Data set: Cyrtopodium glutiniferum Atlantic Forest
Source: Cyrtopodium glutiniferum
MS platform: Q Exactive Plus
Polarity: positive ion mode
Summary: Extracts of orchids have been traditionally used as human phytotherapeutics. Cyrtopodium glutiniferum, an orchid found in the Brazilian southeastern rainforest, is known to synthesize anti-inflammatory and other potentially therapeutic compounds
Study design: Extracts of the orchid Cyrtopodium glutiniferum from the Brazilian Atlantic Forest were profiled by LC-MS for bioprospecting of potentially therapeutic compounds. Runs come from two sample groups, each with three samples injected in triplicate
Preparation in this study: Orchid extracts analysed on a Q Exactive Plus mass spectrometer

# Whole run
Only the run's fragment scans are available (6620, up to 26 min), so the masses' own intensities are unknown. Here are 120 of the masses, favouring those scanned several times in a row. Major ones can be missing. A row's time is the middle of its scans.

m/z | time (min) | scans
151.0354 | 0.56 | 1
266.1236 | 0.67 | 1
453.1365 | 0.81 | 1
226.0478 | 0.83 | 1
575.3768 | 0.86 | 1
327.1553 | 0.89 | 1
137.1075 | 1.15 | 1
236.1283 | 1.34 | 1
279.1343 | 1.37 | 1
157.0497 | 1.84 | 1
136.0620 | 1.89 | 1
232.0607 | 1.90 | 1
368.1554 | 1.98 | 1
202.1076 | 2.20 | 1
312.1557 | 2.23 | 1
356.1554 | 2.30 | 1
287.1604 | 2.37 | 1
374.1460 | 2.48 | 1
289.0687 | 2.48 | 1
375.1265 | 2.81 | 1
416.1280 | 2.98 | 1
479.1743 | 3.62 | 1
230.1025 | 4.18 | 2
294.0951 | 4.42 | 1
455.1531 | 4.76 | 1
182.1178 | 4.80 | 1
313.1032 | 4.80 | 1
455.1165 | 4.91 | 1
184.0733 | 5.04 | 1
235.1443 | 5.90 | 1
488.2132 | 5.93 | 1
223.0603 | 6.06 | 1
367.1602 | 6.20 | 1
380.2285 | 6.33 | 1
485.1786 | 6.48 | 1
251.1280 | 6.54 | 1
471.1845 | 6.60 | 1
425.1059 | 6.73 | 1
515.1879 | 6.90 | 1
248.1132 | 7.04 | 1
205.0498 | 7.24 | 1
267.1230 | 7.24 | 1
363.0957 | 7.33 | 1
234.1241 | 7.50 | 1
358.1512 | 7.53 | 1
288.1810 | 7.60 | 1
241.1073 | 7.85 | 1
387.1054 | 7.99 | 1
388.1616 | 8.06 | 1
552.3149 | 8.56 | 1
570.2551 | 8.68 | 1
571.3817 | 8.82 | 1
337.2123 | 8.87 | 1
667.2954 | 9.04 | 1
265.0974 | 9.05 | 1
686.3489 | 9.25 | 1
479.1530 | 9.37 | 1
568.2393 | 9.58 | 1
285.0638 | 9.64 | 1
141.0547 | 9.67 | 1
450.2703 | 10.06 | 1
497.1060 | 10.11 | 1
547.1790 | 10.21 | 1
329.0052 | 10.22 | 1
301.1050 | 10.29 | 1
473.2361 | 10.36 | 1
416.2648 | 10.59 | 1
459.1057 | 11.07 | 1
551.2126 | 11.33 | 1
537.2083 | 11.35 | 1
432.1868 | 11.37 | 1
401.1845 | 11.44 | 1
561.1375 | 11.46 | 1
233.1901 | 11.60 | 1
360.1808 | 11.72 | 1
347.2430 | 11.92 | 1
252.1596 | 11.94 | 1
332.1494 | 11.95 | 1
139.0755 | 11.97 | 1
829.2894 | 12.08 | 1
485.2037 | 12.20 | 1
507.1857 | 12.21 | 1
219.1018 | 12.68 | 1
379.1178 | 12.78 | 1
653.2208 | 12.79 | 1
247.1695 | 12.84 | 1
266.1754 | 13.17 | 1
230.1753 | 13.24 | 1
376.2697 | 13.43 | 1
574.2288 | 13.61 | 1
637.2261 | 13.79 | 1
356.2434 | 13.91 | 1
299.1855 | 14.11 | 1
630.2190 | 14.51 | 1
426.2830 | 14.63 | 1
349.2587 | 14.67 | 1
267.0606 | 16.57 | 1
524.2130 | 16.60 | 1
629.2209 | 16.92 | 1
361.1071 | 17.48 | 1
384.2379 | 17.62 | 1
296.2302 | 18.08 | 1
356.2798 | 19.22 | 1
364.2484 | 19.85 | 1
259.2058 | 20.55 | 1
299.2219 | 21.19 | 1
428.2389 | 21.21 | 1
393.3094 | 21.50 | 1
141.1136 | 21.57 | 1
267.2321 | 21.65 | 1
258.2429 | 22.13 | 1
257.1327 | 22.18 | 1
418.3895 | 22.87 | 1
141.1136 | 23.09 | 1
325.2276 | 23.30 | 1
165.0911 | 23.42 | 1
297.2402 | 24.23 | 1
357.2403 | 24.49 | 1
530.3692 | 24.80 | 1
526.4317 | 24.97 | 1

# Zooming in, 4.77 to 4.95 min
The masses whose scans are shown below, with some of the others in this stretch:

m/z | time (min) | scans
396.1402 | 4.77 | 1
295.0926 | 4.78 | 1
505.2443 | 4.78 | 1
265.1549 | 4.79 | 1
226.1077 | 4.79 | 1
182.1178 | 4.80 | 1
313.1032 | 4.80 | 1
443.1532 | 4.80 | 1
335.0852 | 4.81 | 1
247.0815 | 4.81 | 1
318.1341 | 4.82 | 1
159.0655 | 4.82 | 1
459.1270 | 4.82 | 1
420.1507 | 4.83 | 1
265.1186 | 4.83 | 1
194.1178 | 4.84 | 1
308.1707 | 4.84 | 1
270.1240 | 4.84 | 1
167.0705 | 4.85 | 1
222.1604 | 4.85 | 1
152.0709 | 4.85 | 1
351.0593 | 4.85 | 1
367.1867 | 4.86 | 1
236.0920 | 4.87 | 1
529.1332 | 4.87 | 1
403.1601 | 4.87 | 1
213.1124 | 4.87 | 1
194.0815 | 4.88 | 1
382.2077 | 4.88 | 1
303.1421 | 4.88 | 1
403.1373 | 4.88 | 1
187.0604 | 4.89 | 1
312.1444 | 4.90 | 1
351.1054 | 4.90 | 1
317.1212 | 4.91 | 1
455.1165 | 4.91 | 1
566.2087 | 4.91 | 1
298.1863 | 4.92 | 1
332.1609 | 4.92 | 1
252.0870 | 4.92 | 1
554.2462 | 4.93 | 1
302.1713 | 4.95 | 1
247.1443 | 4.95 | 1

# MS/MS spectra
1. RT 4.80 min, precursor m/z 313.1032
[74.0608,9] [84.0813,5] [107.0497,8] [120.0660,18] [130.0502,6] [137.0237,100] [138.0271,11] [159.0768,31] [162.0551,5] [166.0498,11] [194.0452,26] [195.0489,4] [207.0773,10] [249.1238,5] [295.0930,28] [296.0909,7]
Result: Tentatively CC(O)C(NC(=O)CNC(=O)c1cccc(O)c1O)C(=O)O or a related isomer (C13H16N2O7, [M+H]+).
Peak formulas, by exact mass: m/z 74.0608 C3H8NO+; m/z 84.0813 C5H10N+; m/z 107.0497 C7H7O+; m/z 120.0660 C4H10NO3+; m/z 130.0502 C5H8NO3+; m/z 137.0237 C7H5O3+; m/z 159.0768 C6H11N2O3+; m/z 162.0551 C9H8NO2+; m/z 166.0498 C8H8NO3+; m/z 194.0452 C9H8NO4+; m/z 207.0773 C10H11N2O3+; m/z 295.0930 C13H15N2O6+ (H2O lost)
Candidates for C13H16N2O7 [M+H]+, with the chance of each: CC(O)C(NC(=O)CNC(=O)c1cccc(O)c1O)C(=O)O: 34%; other: 66%

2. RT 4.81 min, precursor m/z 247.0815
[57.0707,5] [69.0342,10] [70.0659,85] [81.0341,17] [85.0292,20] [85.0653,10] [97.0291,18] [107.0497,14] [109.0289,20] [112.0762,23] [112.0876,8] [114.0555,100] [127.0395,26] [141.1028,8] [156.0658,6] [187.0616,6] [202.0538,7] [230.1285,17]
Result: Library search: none. No confident formula. Neutral losses: C6H10O5 to 85.0292. Fragments with one fitting formula: 156.0658 C7H10NO3+, 127.0395 C6H7O3+, 114.0555 C5H8NO2+, 112.0876 C5H10N3+, 112.0762 C6H10NO+, 109.0289 C6H5O2+, 107.0497 C7H7O+, 97.0291 C5H5O2+, 85.0653 C5H9O+, 85.0292 C4H5O2+, 81.0341 C5H5O+, 69.0342 C4H5O+.

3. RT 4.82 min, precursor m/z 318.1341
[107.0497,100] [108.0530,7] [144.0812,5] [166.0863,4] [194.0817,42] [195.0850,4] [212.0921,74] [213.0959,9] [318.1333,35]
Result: Tentative composition C17H20NO5+.
Peak formulas, by exact mass: m/z 107.0497 C7H7O+; m/z 144.0812 C10H10N+; m/z 166.0863 C9H12NO2+; m/z 194.0817 C10H12NO3+; m/z 212.0921 C10H14NO4+; m/z 318.1333 C17H20NO5+ (precursor)

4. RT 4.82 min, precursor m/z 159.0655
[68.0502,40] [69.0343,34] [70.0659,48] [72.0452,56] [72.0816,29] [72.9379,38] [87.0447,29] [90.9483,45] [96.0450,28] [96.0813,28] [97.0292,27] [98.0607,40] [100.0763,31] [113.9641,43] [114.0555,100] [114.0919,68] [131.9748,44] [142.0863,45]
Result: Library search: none. No confident formula. Fragments with one fitting formula: 114.0555 C5H8NO2+, 98.0607 C5H8NO+, 97.0292 C5H5O2+, 96.0813 C6H10N+, 96.0450 C5H6NO+, 87.0447 C4H7O2+, 68.0502 C4H6N+.

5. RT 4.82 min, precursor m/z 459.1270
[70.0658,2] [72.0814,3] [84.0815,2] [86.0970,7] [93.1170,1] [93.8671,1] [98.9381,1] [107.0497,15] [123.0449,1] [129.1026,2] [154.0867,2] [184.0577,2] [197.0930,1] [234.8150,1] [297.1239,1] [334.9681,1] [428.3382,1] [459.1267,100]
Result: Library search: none. No confident formula. Fragments with one fitting formula: 154.0867 C8H12NO2+, 129.1026 C6H13N2O+, 123.0449 C7H7O2+, 107.0497 C7H7O+, 86.0970 C5H12N+, 84.0815 C5H10N+, 72.0814 C4H10N+, 70.0658 C4H8N+.

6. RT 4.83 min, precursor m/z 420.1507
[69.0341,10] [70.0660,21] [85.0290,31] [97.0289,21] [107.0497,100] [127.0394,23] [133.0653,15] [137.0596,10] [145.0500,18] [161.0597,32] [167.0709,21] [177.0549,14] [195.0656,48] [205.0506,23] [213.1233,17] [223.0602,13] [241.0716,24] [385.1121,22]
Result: Composition C17H26NO11+; not identified further.
Peak formulas, by exact mass: m/z 69.0341 C4H5O+; m/z 85.0290 C4H5O2+; m/z 97.0289 C5H5O2+; m/z 107.0497 C7H7O+; m/z 127.0394 C6H7O3+; m/z 133.0653 C9H9O+; m/z 137.0596 C8H9O2+; m/z 145.0500 C6H9O4+; m/z 161.0597 C10H9O2+; m/z 167.0709 C9H11O3+; m/z 177.0549 C10H9O3+; m/z 195.0656 C10H11O4+; m/z 205.0506 C11H9O4+; m/z 223.0602 C11H11O5+; m/z 241.0716 C11H13O6+

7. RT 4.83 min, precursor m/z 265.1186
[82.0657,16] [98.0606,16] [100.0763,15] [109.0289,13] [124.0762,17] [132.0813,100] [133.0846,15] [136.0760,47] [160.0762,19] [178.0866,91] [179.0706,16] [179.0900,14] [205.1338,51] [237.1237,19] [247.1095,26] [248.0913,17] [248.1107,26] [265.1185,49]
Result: Likely formula C13H16N2O4 ([M+H]+, ion C13H17N2O4+).
Peak formulas, by exact mass: m/z 82.0657 C5H8N+; m/z 98.0606 C5H8NO+; m/z 100.0763 C5H10NO+; m/z 109.0289 C6H5O2+; m/z 124.0762 C7H10NO+; m/z 132.0813 C9H10N+; m/z 136.0760 C8H10NO+; m/z 160.0762 C10H10NO+; m/z 178.0866 C10H12NO2+ (C3H5NO2 lost); m/z 179.0706 C10H11O3+ (C3H6N2O lost); m/z 237.1237 C12H17N2O3+ (CO lost); m/z 247.1095 C13H15N2O3+ (H2O lost); m/z 265.1185 C13H17N2O4+ (precursor)
Candidates for C13H16N2O4 [M+H]+, with the chance of each: N-gamma-Acetyl-N-2-formyl-5-methoxykynurenamine, COc1ccc(NC=O)c(C(=O)CCNC(C)=O)c1: 9%; O=C(O)C(CO)NC(=O)C1Cc2ccccc2CN1: 8%; other: 83%

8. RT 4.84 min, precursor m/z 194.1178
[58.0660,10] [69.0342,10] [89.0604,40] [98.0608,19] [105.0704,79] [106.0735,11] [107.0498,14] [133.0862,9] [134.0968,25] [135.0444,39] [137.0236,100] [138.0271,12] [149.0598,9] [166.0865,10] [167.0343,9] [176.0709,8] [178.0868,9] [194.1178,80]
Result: Likely formula C11H15NO2 ([M+H]+, ion C11H16NO2+).
Peak formulas, by exact mass: m/z 58.0660 C3H8N+; m/z 69.0342 C4H5O+; m/z 98.0608 C5H8NO+ (C6H8O lost); m/z 105.0704 C8H9+ (C3H7NO2 lost); m/z 107.0498 C7H7O+ (C4H9NO lost); m/z 134.0968 C9H12N+ (C2H4O2 lost); m/z 135.0444 C8H7O2+ (C3H9N lost); m/z 149.0598 C9H9O2+ (C2H7N lost); m/z 166.0865 C9H12NO2+ (C2H4 lost); m/z 178.0868 C10H12NO2+ (CH4 lost); m/z 194.1178 C11H16NO2+ (precursor)

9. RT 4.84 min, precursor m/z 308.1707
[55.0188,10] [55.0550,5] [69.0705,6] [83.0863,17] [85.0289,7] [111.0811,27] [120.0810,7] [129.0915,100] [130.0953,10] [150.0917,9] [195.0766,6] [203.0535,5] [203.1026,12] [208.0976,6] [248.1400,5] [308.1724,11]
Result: Likely formula C13H22O7 ([M+NH4]+, ion C13H26NO7+).
Peak formulas, by exact mass: m/z 55.0188 C3H3O+; m/z 55.0550 C4H7+; m/z 69.0705 C5H9+; m/z 83.0863 C6H11+; m/z 85.0289 C4H5O2+; m/z 111.0811 C7H11O+; m/z 129.0915 C7H13O2+; m/z 150.0917 C9H12NO+; m/z 208.0976 C11H14NO3+; m/z 308.1724 C13H26NO7+ (precursor)

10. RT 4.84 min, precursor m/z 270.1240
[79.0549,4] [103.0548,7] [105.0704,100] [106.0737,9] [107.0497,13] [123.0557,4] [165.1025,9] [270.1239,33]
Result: Composition C15H16N3O2+; not identified further.
Peak formulas, by exact mass: m/z 79.0549 C6H7+; m/z 103.0548 C8H7+; m/z 105.0704 C8H9+; m/z 107.0497 C7H7O+; m/z 123.0557 C6H7N2O+; m/z 165.1025 C9H13N2O+; m/z 270.1239 C15H16N3O2+ (precursor)

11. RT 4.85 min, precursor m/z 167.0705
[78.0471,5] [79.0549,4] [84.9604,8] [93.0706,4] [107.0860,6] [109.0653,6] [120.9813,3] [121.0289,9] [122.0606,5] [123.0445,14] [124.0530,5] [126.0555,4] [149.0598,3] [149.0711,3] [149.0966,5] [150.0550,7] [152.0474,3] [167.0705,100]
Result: Composition C9H11O3+; not identified further.
Peak formulas, by exact mass: m/z 78.0471 C6H6+•; m/z 79.0549 C6H7+ (C3H4O3 lost); m/z 93.0706 C7H9+ (C2H2O3 lost); m/z 109.0653 C7H9O+ (C2H2O2 lost); m/z 121.0289 C7H5O2+ (C2H6O lost); m/z 123.0445 C7H7O2+ (C2H4O lost); m/z 124.0530 C7H8O2+•; m/z 149.0598 C9H9O2+ (H2O lost); m/z 152.0474 C8H8O3+•; m/z 167.0705 C9H11O3+ (precursor)
Candidates for C9H10O3 [M+H]+, with the chance of each: Caffeyl alcohol, OCC=Cc1ccc(O)c(O)c1: 7%; 3,4-Dihydroxyphenylacetone, CC(=O)Cc1ccc(O)c(O)c1: 5%; other: 88%

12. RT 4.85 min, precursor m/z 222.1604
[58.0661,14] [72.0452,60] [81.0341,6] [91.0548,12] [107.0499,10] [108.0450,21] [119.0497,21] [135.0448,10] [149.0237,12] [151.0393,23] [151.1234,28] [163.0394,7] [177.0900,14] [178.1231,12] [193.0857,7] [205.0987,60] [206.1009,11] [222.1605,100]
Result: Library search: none. No confident formula. Fragments with one fitting formula: 151.1234 C9H15N2+, 108.0450 C6H6NO+, 107.0499 C7H7O+, 91.0548 C7H7+, 81.0341 C5H5O+.

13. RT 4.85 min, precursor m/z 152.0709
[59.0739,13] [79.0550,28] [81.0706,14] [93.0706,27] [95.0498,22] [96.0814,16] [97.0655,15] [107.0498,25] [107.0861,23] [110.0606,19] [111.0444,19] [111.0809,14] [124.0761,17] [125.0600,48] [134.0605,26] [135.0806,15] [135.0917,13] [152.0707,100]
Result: Composition C8H10NO2+; not identified further. Possibly formed in the source.
Peak formulas, by exact mass: m/z 79.0550 C6H7+ (C2H3NO2 lost); m/z 81.0706 C6H9+ (C2HNO2 lost); m/z 93.0706 C7H9+ (CHNO2 lost); m/z 95.0498 C6H7O+ (C2H3NO lost); m/z 96.0814 C6H10N+ (C2O2 lost); m/z 97.0655 C6H9O+ (C2HNO lost); m/z 107.0498 C7H7O+ (CH3NO lost); m/z 110.0606 C6H8NO+ (C2H2O lost); m/z 111.0444 C6H7O2+ (C2H3N lost); m/z 124.0761 C7H10NO+ (CO lost); m/z 125.0600 C7H9O2+ (HCN lost); m/z 134.0605 C8H8NO+ (H2O lost); m/z 152.0707 C8H10NO2+ (precursor)

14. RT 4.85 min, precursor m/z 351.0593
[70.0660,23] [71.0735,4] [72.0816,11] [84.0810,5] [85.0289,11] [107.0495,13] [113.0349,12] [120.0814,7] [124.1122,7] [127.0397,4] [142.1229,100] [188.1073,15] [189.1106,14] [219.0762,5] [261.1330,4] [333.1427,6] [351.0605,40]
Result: Comes out with scan 1, and together they fit one molecule, C13H16N2O7, as [M+H]+ there and [M+K]+ here. So this ion is probably C13H16KN2O7+.

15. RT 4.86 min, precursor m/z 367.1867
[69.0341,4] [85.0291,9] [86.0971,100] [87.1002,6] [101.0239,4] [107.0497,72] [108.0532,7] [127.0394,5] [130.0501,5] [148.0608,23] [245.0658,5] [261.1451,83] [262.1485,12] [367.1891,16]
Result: Likely formula C18H26N2O6 ([M+H]+, ion C18H27N2O6+). Likely class: Carboxylic acids and derivatives.
Peak formulas, by exact mass: m/z 69.0341 C4H5O+; m/z 85.0291 C4H5O2+; m/z 86.0971 C5H12N+; m/z 101.0239 C4H5O3+; m/z 107.0497 C7H7O+; m/z 127.0394 C6H7O3+; m/z 130.0501 C5H8NO3+; m/z 148.0608 C5H10NO4+; m/z 261.1451 C11H21N2O5+; m/z 367.1891 C18H27N2O6+ (precursor)

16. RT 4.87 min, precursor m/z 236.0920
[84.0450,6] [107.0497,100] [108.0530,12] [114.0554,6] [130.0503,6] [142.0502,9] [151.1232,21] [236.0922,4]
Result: Composition C12H14NO4+; not identified further.
Peak formulas, by exact mass: m/z 84.0450 C4H6NO+; m/z 107.0497 C7H7O+; m/z 114.0554 C5H8NO2+; m/z 130.0503 C5H8NO3+; m/z 142.0502 C6H8NO3+ (C6H6O lost); m/z 236.0922 C12H14NO4+ (precursor)

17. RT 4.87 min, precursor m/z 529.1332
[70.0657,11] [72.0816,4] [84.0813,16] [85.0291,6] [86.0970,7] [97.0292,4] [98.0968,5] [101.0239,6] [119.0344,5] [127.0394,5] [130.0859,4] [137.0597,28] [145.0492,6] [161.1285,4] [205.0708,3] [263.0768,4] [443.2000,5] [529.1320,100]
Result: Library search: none. No confident formula. Fragments with one fitting formula: 127.0394 C6H7O3+, 119.0344 C4H7O4+, 101.0239 C4H5O3+, 98.0968 C6H12N+, 97.0292 C5H5O2+, 86.0970 C5H12N+, 85.0291 C4H5O2+, 84.0813 C5H10N+, 70.0657 C4H8N+.

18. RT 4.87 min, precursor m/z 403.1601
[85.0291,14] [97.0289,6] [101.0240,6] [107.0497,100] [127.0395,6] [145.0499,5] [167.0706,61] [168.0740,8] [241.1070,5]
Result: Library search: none. No confident formula. Fragments with one fitting formula: 127.0395 C6H7O3+, 107.0497 C7H7O+, 101.0240 C4H5O3+, 97.0289 C5H5O2+, 85.0291 C4H5O2+.

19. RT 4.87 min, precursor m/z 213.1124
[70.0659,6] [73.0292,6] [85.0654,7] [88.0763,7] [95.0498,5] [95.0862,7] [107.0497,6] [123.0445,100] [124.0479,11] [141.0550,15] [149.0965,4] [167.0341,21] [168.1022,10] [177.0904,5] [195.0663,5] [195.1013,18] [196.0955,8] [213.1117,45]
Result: Likely formula C11H16O4 ([M+H]+, ion C11H17O4+).
Peak formulas, by exact mass: m/z 73.0292 C3H5O2+; m/z 85.0654 C5H9O+; m/z 95.0498 C6H7O+; m/z 95.0862 C7H11+; m/z 107.0497 C7H7O+; m/z 123.0445 C7H7O2+ (C4H10O2 lost); m/z 141.0550 C7H9O3+ (C4H8O lost); m/z 149.0965 C10H13O+ (CH2O2 + H2O lost); m/z 213.1117 C11H17O4+ (precursor)

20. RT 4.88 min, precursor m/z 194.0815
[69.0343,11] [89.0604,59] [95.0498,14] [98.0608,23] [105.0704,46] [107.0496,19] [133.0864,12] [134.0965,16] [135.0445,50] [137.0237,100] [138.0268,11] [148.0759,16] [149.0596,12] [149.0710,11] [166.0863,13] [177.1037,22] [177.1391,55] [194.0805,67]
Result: Likely formula C10H11NO3 ([M+H]+, ion C10H12NO3+).
Peak formulas, by exact mass: m/z 69.0343 C4H5O+; m/z 89.0604 C4H9O2+; m/z 95.0498 C6H7O+ (C4H5NO2 lost); m/z 98.0608 C5H8NO+ (C5H4O2 lost); m/z 105.0704 C8H9+ (C2H3NO3 lost); m/z 107.0496 C7H7O+ (C3H5NO2 lost); m/z 135.0445 C8H7O2+ (C2H5NO lost); m/z 137.0237 C7H5O3+ (C3H7N lost); m/z 148.0759 C9H10NO+ (CH2O2 lost); m/z 149.0596 C9H9O2+ (CH3NO lost); m/z 166.0863 C9H12NO2+ (CO lost); m/z 194.0805 C10H12NO3+ (precursor)
Candidates for C10H11NO3 [M+H]+, with the chance of each: N-cyclopropyl-2,5-dihydroxybenzamide, O=C(NC1CC1)c1cc(O)ccc1O: 19%; N-cyclopropyl-2,4-dihydroxybenzamide, O=C(NC1CC1)c1ccc(O)cc1O: 6%; other: 75%

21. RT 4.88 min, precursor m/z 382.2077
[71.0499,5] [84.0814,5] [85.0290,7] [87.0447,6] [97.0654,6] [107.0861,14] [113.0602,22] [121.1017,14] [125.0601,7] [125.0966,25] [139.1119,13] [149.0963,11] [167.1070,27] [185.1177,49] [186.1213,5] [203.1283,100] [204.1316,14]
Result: Likely formula C16H28O9 ([M+NH4]+, ion C16H32NO9+).
Peak formulas, by exact mass: m/z 71.0499 C4H7O+; m/z 85.0290 C4H5O2+; m/z 87.0447 C4H7O2+; m/z 97.0654 C6H9O+; m/z 107.0861 C8H11+; m/z 113.0602 C6H9O2+; m/z 121.1017 C9H13+; m/z 125.0601 C7H9O2+; m/z 125.0966 C8H13O+; m/z 139.1119 C9H15O+; m/z 149.0963 C10H13O+; m/z 167.1070 C10H15O2+; m/z 185.1177 C10H17O3+; m/z 203.1283 C10H19O4+

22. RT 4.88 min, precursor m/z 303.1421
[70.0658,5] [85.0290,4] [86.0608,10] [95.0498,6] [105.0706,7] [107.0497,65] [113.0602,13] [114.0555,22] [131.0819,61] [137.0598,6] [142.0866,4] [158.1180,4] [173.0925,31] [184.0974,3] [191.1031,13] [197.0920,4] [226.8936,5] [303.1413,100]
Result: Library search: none. No confident formula. Fragments with one fitting formula: 173.0925 C7H13N2O3+, 158.1180 C8H16NO2+, 142.0866 C7H12NO2+, 131.0819 C5H11N2O2+, 114.0555 C5H8NO2+, 113.0602 C6H9O2+, 107.0497 C7H7O+, 105.0706 C8H9+, 95.0498 C6H7O+, 86.0608 C4H8NO+, 85.0290 C4H5O2+, 70.0658 C4H8N+.

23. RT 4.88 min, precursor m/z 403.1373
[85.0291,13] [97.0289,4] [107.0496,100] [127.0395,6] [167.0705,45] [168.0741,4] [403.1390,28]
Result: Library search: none. No confident formula. Fragments with one fitting formula: 127.0395 C6H7O3+, 107.0496 C7H7O+, 85.0291 C4H5O2+.

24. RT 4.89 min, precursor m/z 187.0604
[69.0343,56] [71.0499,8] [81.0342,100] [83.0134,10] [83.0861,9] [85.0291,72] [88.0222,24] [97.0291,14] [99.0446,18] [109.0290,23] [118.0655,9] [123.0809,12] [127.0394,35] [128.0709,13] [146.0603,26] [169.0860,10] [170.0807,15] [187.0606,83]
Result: Composition C8H11O5+; not identified further.
Peak formulas, by exact mass: m/z 69.0343 C4H5O+; m/z 71.0499 C4H7O+; m/z 81.0342 C5H5O+; m/z 83.0134 C4H3O2+; m/z 85.0291 C4H5O2+; m/z 97.0291 C5H5O2+ (C3H6O3 lost); m/z 99.0446 C5H7O2+ (C3H4O3 lost); m/z 109.0290 C6H5O2+ (C2H6O3 lost); m/z 127.0394 C6H7O3+ (C2H4O2 lost); m/z 187.0606 C8H11O5+ (precursor)
Candidates, with the chance of each: CC(=O)OC1C2OCC(O2)C(O)C1O as [M+H-H2O]+: 15%; CC(=O)OC1C(O)C2COC(O2)C1O as [M+H-H2O]+: 12%; CC(=O)OC1C2OCC(O2)C2OC21 as [M+H]+: 3%; other: 70%

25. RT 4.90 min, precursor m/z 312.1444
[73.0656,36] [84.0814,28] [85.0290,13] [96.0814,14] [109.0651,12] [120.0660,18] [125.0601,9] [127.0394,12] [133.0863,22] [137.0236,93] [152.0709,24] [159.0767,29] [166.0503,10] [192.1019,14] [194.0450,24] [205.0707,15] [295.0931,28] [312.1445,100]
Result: Likely formula C15H21NO6 ([M+H]+, ion C15H22NO6+).
Peak formulas, by exact mass: m/z 73.0656 C4H9O+; m/z 84.0814 C5H10N+; m/z 85.0290 C4H5O2+; m/z 96.0814 C6H10N+; m/z 109.0651 C7H9O+; m/z 120.0660 C4H10NO3+; m/z 125.0601 C7H9O2+; m/z 127.0394 C6H7O3+; m/z 133.0863 C6H13O3+; m/z 137.0236 C7H5O3+; m/z 152.0709 C8H10NO2+; m/z 166.0503 C8H8NO3+; m/z 192.1019 C11H14NO2+; m/z 194.0450 C9H8NO4+; m/z 205.0707 C8H13O6+; m/z 312.1445 C15H22NO6+ (precursor)

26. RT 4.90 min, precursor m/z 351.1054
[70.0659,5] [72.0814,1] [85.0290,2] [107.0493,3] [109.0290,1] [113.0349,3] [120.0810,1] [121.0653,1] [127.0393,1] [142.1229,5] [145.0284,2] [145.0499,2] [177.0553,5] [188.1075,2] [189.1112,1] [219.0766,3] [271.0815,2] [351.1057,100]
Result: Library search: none. No confident formula. Fragments with one fitting formula: 145.0499 C6H9O4+, 142.1229 C8H16NO+, 127.0393 C6H7O3+, 121.0653 C8H9O+, 120.0810 C8H10N+, 113.0349 C4H5N2O2+, 109.0290 C6H5O2+, 107.0493 C7H7O+, 85.0290 C4H5O2+, 72.0814 C4H10N+.

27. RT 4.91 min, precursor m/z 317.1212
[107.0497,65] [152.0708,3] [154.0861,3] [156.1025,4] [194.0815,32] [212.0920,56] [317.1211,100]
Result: Composition C12H22NaO8+; not identified further. Another ion of the same compound would help confirm this.

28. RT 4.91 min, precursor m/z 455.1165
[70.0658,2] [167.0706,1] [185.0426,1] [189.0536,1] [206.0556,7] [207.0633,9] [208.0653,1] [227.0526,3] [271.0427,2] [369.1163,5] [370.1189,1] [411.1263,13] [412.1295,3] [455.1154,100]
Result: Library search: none. Tentative formulas, best first: C16H27N2O9S2+, score 0.10. Neutral losses: C3H2O3 to 369.1163. Fragments with one fitting formula: 70.0658 C4H8N+.

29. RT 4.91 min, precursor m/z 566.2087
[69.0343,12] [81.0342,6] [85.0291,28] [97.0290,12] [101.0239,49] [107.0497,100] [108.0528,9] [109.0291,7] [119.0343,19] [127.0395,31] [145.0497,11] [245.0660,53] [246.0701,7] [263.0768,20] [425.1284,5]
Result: Likely formula C23H32O15 ([M+NH4]+, ion C23H36NO15+).
Peak formulas, by exact mass: m/z 69.0343 C4H5O+; m/z 81.0342 C5H5O+; m/z 85.0291 C4H5O2+; m/z 97.0290 C5H5O2+; m/z 101.0239 C4H5O3+; m/z 107.0497 C7H7O+; m/z 109.0291 C6H5O2+; m/z 119.0343 C4H7O4+; m/z 127.0395 C6H7O3+; m/z 145.0497 C6H9O4+; m/z 245.0660 C10H13O7+; m/z 263.0768 C10H15O8+

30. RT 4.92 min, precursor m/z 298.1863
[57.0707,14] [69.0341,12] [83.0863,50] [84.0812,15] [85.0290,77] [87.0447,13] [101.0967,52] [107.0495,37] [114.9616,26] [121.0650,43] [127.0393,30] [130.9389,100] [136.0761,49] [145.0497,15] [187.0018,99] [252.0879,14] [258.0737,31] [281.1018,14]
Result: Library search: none. No confident formula. Fragments with one fitting formula: 101.0967 C6H13O+, 87.0447 C4H7O2+, 85.0290 C4H5O2+, 84.0812 C5H10N+, 83.0863 C6H11+, 69.0341 C4H5O+.

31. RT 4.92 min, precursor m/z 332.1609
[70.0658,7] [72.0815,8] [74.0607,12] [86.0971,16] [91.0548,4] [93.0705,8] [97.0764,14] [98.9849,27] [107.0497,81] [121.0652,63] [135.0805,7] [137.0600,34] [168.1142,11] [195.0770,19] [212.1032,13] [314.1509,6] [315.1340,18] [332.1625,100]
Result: Composition C17H22N3O4+; not identified further.
Peak formulas, by exact mass: m/z 70.0658 C4H8N+; m/z 72.0815 C4H10N+; m/z 74.0607 C3H8NO+; m/z 86.0971 C5H12N+; m/z 91.0548 C7H7+; m/z 93.0705 C7H9+; m/z 97.0764 C5H9N2+; m/z 107.0497 C7H7O+; m/z 121.0652 C8H9O+; m/z 135.0805 C9H11O+; m/z 137.0600 C8H9O2+; m/z 168.1142 C8H14N3O+; m/z 195.0770 C9H11N2O3+; m/z 212.1032 C9H14N3O3+; m/z 314.1509 C17H20N3O3+ (H2O lost); m/z 332.1625 C17H22N3O4+ (precursor)

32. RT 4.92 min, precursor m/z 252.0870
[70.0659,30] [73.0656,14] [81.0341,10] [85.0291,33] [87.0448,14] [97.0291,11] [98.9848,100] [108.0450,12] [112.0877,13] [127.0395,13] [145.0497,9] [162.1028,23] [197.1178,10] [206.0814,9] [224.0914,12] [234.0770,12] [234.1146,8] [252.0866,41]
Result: Tentative composition C12H14NO5+. Another ion of the same compound would help confirm this.
Peak formulas, by exact mass: m/z 70.0659 C4H8N+; m/z 73.0656 C4H9O+; m/z 81.0341 C5H5O+; m/z 85.0291 C4H5O2+; m/z 87.0448 C4H7O2+; m/z 97.0291 C5H5O2+; m/z 108.0450 C6H6NO+; m/z 127.0395 C6H7O3+; m/z 145.0497 C6H9O4+; m/z 206.0814 C11H12NO3+ (CH2O2 lost); m/z 234.0770 C12H12NO4+ (H2O lost); m/z 252.0866 C12H14NO5+ (precursor)

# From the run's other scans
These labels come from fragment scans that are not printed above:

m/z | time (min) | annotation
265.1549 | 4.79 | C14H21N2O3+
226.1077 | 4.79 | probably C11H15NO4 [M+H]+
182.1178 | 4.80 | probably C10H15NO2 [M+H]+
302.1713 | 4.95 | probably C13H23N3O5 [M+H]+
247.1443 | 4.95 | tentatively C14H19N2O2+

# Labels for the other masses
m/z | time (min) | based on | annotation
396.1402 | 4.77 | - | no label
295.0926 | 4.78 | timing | probably [M+H-H2O]+ of the molecule that gives 313.1032 (tentatively CC(O)C(NC(=O)CNC(=O)c1cccc(O)c1O)C(=O)O or an isomer)
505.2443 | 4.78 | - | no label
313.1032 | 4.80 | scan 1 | tentatively CC(O)C(NC(=O)CNC(=O)c1cccc(O)c1O)C(=O)O or an isomer, C13H16N2O7 [M+H]+
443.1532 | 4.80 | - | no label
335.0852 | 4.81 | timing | probably [M+Na]+ of the molecule that gives 313.1032 (tentatively CC(O)C(NC(=O)CNC(=O)c1cccc(O)c1O)C(=O)O or an isomer)
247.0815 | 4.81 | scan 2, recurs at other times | no label (perhaps background, or a peak's tail)
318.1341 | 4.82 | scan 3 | tentatively C17H20NO5+
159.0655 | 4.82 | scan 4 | no label
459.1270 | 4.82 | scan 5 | no label
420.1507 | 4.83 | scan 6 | C17H26NO11+
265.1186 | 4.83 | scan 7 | probably C13H16N2O4 [M+H]+
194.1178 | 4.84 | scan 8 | probably C11H15NO2 [M+H]+
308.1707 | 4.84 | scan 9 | probably C13H22O7 [M+NH4]+
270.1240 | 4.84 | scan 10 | C15H16N3O2+
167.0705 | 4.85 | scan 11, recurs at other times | C9H11O3+ (perhaps background, or a peak's tail)
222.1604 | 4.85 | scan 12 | no label
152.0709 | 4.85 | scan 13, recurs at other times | C8H10NO2+ (perhaps background, or a peak's tail)
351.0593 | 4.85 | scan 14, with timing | probably [M+K]+ of the molecule that gives 313.1032 (tentatively CC(O)C(NC(=O)CNC(=O)c1cccc(O)c1O)C(=O)O or an isomer)
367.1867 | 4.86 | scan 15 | probably C18H26N2O6 [M+H]+
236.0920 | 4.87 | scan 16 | C12H14NO4+
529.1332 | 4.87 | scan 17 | no label
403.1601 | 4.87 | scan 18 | no label
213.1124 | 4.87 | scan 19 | probably C11H16O4 [M+H]+
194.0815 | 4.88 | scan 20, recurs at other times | probably C10H11NO3 [M+H]+ (perhaps background, or a peak's tail)
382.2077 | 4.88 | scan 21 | probably C16H28O9 [M+NH4]+
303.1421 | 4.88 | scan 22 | no label
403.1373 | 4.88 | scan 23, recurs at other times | no label (perhaps background, or a peak's tail)
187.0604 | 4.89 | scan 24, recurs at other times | C8H11O5+ (perhaps background, or a peak's tail)
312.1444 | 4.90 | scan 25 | probably C15H21NO6 [M+H]+
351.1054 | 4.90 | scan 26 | no label
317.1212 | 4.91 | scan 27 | probably C12H22NaO8+
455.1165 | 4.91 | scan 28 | no label
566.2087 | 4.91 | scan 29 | probably C23H32O15 [M+NH4]+
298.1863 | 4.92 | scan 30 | no label
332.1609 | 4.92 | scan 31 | C17H22N3O4+
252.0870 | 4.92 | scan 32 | tentatively C12H14NO5+
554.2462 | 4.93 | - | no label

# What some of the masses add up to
- At 4.80 min, 4 masses probably come from one molecule, tentatively CC(O)C(NC(=O)CNC(=O)c1cccc(O)c1O)C(=O)O or an isomer (C13H16N2O7): 313.1032 [M+H]+, 335.0852 [M+Na]+, 351.0593 [M+K]+ and 295.0926 [M+H-H2O]+.